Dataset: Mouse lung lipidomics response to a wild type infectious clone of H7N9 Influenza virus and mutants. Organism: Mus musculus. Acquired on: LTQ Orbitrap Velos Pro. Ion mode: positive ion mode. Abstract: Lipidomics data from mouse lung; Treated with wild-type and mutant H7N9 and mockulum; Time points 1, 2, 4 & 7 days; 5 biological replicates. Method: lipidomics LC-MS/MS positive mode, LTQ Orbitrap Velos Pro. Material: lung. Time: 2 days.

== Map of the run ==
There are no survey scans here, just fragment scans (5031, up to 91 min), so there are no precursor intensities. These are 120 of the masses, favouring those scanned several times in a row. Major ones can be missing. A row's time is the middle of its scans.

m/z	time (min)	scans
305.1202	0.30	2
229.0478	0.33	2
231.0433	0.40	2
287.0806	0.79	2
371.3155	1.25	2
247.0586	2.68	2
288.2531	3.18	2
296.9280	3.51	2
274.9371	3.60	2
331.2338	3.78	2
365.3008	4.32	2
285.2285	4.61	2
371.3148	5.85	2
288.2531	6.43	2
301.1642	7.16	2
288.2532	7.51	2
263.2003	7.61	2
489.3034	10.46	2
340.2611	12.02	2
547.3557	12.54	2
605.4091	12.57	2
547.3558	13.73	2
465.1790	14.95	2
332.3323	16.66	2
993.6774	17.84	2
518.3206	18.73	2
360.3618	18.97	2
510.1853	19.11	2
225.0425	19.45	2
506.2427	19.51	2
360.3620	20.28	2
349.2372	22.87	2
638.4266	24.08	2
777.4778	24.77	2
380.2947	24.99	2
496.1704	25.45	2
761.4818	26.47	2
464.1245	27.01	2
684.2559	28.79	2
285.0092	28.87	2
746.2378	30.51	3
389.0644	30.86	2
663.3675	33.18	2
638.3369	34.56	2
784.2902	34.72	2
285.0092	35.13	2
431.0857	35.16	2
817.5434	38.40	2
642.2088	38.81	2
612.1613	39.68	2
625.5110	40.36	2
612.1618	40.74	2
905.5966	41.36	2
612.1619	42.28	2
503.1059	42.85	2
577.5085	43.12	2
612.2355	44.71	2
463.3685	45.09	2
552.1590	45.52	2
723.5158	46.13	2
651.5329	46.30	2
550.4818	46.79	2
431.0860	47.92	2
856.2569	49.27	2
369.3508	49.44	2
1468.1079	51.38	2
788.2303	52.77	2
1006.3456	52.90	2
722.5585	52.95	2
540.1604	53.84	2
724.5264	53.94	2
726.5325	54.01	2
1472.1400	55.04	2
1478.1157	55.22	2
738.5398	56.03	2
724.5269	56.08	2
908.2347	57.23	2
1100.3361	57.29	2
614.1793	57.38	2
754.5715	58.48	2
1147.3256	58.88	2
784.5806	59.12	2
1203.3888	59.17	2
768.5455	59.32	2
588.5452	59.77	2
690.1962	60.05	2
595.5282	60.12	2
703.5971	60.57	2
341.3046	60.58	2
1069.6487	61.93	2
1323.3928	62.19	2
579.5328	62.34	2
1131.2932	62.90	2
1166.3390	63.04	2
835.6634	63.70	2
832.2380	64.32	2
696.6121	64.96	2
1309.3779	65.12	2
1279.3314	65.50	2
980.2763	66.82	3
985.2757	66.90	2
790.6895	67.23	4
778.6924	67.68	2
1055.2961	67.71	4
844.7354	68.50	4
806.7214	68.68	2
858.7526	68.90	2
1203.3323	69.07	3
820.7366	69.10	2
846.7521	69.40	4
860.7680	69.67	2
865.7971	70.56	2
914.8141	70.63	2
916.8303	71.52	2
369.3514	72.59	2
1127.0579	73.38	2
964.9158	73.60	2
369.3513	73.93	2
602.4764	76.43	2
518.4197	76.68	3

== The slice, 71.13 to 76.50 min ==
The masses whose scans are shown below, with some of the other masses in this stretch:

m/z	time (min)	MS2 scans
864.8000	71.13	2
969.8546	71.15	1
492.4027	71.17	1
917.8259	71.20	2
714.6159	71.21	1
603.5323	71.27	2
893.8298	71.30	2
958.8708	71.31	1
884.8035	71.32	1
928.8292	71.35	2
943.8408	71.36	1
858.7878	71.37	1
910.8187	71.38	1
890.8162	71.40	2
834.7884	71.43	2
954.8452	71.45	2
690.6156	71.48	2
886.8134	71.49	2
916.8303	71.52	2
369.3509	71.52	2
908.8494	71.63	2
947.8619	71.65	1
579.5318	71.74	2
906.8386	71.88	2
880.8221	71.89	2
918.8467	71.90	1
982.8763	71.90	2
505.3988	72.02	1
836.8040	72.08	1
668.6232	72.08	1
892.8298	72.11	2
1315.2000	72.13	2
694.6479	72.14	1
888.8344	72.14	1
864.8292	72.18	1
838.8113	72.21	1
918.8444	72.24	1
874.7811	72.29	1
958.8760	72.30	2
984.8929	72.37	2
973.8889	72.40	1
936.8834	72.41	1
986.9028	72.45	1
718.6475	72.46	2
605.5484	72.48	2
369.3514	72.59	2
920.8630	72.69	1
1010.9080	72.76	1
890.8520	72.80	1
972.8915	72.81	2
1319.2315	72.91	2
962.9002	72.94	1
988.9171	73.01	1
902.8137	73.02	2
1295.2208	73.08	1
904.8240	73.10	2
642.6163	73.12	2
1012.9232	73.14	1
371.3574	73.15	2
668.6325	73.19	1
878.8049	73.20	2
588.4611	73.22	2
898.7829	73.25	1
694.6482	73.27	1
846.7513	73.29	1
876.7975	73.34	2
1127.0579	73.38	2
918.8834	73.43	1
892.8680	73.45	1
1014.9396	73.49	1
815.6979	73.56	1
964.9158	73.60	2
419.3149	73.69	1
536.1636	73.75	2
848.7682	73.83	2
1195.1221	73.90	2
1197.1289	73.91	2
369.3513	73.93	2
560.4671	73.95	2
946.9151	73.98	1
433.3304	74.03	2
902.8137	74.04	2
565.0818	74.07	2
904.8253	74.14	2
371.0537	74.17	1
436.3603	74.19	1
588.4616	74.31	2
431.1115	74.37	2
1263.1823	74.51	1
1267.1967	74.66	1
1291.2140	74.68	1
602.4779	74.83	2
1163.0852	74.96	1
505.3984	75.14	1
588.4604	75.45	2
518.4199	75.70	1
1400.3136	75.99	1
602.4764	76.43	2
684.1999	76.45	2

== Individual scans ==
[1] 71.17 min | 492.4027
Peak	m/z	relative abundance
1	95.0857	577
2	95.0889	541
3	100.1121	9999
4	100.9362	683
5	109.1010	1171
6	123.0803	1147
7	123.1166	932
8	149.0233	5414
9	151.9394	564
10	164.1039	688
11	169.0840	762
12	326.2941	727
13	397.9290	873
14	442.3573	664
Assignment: Best ion formula, uncertain: C30H54NO4+. Confidence 0.59.
Peak formulas, by exact mass: 95.0857 C7H11+; 100.1121 C6H14N+; 109.1010 C8H13+; 123.0803 C8H11O+; 123.1166 C9H15+; 149.0233 C8H5O3+

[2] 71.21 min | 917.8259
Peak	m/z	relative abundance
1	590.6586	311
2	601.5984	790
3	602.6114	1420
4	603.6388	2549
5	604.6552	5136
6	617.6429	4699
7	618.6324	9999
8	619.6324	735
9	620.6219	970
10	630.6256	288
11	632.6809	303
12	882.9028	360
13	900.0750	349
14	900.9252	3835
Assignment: The ion is C57H109N2O6+. This ion alone may not settle the call.

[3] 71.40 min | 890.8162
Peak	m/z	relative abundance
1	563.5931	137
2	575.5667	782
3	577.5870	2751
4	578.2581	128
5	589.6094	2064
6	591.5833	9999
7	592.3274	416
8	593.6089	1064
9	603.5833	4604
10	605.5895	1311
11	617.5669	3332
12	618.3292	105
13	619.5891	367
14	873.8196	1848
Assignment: Best ion formula, uncertain: C56H108NO6+. This scan alone may not settle the call.

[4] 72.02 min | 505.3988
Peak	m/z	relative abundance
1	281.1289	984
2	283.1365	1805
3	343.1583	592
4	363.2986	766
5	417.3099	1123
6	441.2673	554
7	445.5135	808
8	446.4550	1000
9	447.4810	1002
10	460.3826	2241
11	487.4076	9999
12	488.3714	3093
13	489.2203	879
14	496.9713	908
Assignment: Best ion formula, uncertain: C30H53N2O4+.

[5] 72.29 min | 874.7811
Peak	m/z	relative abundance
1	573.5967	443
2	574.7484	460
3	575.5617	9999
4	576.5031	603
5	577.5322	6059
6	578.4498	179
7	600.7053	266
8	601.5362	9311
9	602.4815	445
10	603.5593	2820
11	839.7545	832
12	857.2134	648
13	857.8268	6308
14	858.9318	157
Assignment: Best ion formula, uncertain: C55H104NO6+.

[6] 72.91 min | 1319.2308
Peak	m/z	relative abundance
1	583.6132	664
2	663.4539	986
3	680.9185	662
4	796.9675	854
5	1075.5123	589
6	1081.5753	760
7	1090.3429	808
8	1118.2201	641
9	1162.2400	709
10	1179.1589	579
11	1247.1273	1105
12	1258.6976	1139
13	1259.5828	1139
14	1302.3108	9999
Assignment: Best ion formula, uncertain: C90H160NO4+. This ion alone may not settle the call. Much of the strong signal is not assigned to this ion.

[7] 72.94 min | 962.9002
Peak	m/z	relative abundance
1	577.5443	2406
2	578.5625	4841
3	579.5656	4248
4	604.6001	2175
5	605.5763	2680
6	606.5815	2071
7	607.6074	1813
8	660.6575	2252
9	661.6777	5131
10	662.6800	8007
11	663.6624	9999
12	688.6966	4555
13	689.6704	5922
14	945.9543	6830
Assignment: Best ion formula, uncertain: C61H118NO6+. What was isolated is the M+2 isotope of that ion. Confidence 0.66.

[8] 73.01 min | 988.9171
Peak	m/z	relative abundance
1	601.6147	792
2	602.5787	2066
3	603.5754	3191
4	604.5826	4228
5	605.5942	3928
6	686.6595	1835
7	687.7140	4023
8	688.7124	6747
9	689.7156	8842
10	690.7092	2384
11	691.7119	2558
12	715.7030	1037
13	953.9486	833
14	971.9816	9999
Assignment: Best ion formula, uncertain: C63H120NO6+. What was isolated is the M+2 isotope of that ion.

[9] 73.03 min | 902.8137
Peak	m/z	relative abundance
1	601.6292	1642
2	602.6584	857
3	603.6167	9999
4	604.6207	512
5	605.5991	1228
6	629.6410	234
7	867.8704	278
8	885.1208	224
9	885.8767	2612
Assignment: Best ion formula, uncertain: C57H108NO6+.

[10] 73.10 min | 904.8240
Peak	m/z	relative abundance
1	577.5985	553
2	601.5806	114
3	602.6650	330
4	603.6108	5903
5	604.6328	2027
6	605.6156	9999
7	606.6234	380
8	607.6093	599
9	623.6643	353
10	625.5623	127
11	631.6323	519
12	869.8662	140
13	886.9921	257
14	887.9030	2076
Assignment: Best ion formula, uncertain: C57H108NO6+. What was isolated is the M+2 isotope of that ion.

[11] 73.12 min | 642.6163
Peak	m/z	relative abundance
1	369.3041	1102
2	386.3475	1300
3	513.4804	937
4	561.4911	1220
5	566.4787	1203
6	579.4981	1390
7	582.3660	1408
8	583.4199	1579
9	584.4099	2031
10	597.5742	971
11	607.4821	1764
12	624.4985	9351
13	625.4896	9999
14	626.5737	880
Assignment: Best ion formula, uncertain: C43H80NO2+.

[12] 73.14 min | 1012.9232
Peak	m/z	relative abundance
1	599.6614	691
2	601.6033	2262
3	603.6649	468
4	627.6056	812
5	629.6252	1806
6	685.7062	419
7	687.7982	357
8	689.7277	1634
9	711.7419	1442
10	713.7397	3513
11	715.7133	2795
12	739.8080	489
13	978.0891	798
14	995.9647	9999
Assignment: Best ion formula, uncertain: C65H122NO6+.

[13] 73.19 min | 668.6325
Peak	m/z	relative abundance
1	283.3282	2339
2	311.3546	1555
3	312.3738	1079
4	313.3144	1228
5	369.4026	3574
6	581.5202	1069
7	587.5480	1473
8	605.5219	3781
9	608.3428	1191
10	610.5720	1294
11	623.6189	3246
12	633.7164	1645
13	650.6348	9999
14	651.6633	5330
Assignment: Best ion formula, uncertain: C45H82NO2+. This scan alone may not settle the call.

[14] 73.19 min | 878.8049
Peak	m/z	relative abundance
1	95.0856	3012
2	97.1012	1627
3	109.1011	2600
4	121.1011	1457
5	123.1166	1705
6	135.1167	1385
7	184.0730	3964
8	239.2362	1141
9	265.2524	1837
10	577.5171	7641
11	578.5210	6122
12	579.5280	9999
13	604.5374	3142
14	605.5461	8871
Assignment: Low-mass fragments fit 135.1167 C10H15+, 123.1166 C9H15+, 121.1011 C9H13+, 109.1011 C8H13+, 97.1012 C7H13+, 95.0856 C7H11+. No formula scored well. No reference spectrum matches.

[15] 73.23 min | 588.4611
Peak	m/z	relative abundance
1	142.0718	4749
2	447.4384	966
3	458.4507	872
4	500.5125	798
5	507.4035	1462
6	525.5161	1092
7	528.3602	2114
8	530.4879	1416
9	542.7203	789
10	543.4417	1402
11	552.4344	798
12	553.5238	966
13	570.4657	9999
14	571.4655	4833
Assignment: Best ion formula, uncertain: C36H62NO5+.

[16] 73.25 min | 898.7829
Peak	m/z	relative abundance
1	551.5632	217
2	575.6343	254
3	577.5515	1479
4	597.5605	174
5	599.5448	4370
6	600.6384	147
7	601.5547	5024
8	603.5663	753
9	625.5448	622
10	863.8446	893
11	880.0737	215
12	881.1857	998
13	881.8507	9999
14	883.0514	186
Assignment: The ion is C55H105NNaO6+. This ion alone may not settle the call.

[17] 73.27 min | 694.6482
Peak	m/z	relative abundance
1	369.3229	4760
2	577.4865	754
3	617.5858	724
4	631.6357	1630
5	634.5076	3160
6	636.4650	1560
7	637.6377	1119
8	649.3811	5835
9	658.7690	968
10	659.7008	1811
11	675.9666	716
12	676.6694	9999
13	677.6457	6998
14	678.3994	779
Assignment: Best ion formula, uncertain: C47H84NO2+. This scan alone may not settle the call.

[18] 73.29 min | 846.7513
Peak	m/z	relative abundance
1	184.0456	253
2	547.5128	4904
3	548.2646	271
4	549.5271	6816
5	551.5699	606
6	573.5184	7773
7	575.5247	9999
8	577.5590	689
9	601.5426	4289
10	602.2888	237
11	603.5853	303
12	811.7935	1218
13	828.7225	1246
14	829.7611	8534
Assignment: Best ion formula, uncertain: C53H100NO6+. The call may need more than this one scan.

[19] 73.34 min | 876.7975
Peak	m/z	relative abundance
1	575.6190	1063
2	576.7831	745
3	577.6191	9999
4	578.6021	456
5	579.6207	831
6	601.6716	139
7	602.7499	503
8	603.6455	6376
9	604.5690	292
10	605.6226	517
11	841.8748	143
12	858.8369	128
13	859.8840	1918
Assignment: The ion is C55H106NO6+. This scan alone may not settle the call.

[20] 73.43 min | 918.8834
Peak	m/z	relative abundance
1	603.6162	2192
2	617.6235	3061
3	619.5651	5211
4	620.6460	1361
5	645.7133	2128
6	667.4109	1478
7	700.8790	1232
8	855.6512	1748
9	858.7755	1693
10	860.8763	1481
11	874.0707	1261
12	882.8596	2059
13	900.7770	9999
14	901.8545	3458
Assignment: Best ion formula, uncertain: C59H116NO5+. This scan alone may not settle the call.

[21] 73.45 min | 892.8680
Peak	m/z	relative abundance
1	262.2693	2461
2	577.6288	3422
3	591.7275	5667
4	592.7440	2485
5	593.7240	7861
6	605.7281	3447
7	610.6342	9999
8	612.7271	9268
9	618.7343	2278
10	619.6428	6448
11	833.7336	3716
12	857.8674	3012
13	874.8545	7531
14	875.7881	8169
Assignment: Best ion formula, uncertain: C57H114NO5+.

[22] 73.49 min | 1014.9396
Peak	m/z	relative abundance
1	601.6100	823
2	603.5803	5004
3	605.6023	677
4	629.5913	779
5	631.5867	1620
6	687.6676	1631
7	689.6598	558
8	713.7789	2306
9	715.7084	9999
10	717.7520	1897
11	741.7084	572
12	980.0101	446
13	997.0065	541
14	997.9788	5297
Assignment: Best ion formula, uncertain: C65H124NO6+.

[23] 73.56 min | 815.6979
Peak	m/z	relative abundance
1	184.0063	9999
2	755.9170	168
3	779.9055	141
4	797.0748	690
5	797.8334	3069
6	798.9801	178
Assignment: The ion is C47H96N2O6P+. This scan alone may not settle the call.

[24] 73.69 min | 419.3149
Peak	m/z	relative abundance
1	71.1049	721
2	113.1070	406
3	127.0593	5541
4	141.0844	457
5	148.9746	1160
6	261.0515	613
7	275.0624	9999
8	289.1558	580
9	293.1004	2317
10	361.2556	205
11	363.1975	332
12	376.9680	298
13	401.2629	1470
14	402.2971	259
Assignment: The ion is C26H43O4+. This scan alone may not settle the call. Much of the strong signal is not assigned to this ion.

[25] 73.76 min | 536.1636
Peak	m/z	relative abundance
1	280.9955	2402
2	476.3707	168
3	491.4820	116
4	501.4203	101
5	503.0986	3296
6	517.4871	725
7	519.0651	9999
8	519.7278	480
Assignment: Likely siloxane background ion. This scan alone may not settle the call. Confidence 0.93.

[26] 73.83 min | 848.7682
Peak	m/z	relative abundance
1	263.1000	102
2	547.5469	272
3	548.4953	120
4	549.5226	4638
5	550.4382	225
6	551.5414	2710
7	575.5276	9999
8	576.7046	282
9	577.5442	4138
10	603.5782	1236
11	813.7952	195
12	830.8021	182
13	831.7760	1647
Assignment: The ion is C53H102NO6+. This scan alone may not settle the call. Confidence 0.98.
Peak formulas, by exact mass: 549.5226 C36H69O3+; 551.5414 C36H71O3+; 575.5276 C37H69NO3+•

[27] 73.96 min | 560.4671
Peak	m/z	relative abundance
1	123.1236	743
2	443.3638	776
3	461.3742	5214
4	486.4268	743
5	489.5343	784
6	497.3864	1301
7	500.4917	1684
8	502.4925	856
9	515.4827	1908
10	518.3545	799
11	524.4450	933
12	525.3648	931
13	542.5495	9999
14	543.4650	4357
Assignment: The ion is C35H62NO4+. This scan alone may not settle the call.

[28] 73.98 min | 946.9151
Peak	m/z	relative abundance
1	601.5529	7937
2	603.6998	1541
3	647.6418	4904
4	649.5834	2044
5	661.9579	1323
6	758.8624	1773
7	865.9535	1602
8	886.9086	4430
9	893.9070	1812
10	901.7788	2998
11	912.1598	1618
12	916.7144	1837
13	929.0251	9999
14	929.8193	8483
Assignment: Best ion formula, uncertain: C61H120NO5+.

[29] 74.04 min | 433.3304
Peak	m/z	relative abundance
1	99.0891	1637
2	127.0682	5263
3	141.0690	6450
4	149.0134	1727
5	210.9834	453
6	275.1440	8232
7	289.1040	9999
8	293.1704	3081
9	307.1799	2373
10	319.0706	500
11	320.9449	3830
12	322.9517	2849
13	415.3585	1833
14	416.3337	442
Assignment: Best ion formula, uncertain: C27H45O4+. Much of the strong signal is not assigned to this ion.

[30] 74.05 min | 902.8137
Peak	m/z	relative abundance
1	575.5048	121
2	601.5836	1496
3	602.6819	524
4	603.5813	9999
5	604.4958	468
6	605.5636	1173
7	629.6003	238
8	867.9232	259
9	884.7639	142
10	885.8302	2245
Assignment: The ion is C57H108NO6+. This scan alone may not settle the call.

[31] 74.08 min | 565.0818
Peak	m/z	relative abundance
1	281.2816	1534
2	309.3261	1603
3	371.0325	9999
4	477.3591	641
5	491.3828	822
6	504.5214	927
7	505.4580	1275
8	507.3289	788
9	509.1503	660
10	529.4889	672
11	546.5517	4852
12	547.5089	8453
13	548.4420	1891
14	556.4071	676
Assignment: Best ion formula, uncertain: C16H27N2O16P2+. This scan alone may not settle the call.

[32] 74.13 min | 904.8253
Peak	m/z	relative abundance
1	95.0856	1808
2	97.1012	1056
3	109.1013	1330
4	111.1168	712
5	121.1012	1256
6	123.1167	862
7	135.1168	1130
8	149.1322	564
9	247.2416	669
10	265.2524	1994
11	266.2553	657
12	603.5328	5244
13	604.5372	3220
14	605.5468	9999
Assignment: Best ion formula, uncertain: C57H108NO6+. What was isolated is the M+2 isotope of that ion. Confidence 0.74.

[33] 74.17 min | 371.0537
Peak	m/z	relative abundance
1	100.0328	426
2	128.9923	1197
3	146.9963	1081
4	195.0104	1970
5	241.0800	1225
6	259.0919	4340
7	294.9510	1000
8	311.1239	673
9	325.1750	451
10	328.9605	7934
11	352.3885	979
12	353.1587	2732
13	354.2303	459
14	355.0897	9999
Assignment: Likely metal adduct ion. This scan alone may not settle the call. Confidence 0.76.

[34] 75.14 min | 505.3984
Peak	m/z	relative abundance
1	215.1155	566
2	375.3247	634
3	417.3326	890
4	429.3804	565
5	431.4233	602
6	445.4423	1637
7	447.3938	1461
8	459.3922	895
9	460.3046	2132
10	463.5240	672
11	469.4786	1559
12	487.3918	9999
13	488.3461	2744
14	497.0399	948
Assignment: Best ion formula, uncertain: C30H53N2O4+.

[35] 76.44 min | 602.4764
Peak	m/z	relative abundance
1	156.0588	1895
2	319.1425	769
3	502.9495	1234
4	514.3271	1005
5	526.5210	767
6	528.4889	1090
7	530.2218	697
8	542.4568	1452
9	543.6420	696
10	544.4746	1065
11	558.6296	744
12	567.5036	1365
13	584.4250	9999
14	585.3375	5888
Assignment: Best ion formula, uncertain: C37H64NO5+.

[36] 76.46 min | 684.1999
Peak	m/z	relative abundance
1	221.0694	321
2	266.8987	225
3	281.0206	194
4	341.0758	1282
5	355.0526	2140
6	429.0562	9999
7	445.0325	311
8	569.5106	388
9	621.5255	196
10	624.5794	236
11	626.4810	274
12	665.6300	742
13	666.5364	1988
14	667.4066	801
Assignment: Likely siloxane background ion. This scan alone may not settle the call. Confidence 0.93.

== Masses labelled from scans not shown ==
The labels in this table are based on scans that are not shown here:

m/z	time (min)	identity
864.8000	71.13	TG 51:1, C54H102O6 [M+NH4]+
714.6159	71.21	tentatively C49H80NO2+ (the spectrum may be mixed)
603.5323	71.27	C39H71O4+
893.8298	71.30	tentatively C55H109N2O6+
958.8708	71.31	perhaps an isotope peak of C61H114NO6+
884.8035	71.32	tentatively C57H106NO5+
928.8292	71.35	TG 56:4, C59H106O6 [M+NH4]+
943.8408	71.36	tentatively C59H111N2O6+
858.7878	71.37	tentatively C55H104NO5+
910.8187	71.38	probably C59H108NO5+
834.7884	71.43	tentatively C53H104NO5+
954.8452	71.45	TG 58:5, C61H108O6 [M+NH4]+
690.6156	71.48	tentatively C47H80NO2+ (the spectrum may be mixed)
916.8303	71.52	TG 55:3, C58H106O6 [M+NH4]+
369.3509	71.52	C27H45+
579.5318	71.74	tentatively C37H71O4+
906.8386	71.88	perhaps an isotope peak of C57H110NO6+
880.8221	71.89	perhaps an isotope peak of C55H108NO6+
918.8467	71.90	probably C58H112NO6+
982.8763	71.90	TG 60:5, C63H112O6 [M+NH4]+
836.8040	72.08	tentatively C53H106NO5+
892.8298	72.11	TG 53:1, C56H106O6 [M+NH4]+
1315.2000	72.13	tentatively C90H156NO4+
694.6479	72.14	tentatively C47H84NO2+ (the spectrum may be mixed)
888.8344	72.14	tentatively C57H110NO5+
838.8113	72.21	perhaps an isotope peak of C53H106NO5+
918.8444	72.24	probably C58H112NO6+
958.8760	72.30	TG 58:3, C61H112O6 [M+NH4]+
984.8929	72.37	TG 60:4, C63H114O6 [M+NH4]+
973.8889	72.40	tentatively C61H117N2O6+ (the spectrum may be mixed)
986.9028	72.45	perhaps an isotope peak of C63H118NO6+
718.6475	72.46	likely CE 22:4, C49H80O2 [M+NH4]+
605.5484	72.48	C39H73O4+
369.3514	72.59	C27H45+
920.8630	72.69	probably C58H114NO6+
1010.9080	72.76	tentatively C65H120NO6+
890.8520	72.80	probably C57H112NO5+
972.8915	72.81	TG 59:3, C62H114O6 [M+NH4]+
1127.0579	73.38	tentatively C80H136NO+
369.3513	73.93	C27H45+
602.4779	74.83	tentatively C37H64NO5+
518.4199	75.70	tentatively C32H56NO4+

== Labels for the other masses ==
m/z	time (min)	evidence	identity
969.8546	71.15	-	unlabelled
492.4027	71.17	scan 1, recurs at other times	tentatively C30H54NO4+ (perhaps background, or a peak's tail)
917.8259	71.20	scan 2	probably C57H109N2O6+
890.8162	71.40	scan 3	tentatively C56H108NO6+
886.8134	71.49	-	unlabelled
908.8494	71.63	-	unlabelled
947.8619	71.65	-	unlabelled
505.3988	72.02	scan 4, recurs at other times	tentatively C30H53N2O4+ (perhaps background, or a peak's tail)
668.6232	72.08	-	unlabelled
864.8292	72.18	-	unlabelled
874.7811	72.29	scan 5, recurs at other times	tentatively C55H104NO6+ (perhaps background, or a peak's tail)
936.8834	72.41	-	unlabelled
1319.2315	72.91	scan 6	tentatively C90H160NO4+ (the spectrum may be mixed)
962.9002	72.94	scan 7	perhaps an isotope peak of C61H118NO6+
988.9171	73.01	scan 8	perhaps an isotope peak of C63H120NO6+
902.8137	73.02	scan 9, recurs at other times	tentatively C57H108NO6+ (perhaps background, or a peak's tail)
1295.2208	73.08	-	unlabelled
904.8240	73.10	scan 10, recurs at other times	perhaps an isotope peak of C57H108NO6+ (perhaps background, or a peak's tail)
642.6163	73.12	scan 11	tentatively C43H80NO2+
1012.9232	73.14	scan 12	tentatively C65H122NO6+
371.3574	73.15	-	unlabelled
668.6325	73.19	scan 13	tentatively C45H82NO2+
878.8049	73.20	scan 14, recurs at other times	unlabelled (perhaps background, or a peak's tail)
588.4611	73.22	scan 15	tentatively C36H62NO5+
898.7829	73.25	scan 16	probably C55H105NNaO6+
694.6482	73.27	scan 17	tentatively C47H84NO2+
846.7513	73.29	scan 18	tentatively C53H100NO6+
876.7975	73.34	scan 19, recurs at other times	probably C55H106NO6+ (perhaps background, or a peak's tail)
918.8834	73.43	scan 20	tentatively C59H116NO5+
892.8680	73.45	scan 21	tentatively C57H114NO5+
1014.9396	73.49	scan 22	tentatively C65H124NO6+
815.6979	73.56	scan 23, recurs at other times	probably C47H96N2O6P+ (perhaps background, or a peak's tail)
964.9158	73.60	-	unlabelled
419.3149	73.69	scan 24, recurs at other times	probably C26H43O4+ (the spectrum may be mixed) (perhaps background, or a peak's tail)
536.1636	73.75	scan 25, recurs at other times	probably a siloxane background ion (perhaps background, or a peak's tail)
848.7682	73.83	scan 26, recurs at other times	probably C53H102NO6+ (perhaps background, or a peak's tail)
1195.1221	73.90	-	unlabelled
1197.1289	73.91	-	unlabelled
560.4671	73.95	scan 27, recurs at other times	probably C35H62NO4+ (perhaps background, or a peak's tail)
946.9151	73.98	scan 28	tentatively C61H120NO5+
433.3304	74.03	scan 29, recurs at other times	tentatively C27H45O4+ (the spectrum may be mixed) (perhaps background, or a peak's tail)
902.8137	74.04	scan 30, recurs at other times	probably C57H108NO6+ (perhaps background, or a peak's tail)
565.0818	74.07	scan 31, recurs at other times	tentatively C16H27N2O16P2+ (perhaps background, or a peak's tail)
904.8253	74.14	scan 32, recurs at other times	perhaps an isotope peak of C57H108NO6+ (perhaps background, or a peak's tail)
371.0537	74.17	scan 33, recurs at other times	probably a metal adduct ion (perhaps background, or a peak's tail)
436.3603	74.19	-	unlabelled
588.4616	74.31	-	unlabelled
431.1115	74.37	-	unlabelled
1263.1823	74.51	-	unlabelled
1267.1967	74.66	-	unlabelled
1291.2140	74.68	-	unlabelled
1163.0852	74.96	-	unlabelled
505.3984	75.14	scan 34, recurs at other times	tentatively C30H53N2O4+ (perhaps background, or a peak's tail)
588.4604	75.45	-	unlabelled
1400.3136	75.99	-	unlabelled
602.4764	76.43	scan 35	tentatively C37H64NO5+
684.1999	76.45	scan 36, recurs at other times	probably a siloxane background ion (perhaps background, or a peak's tail)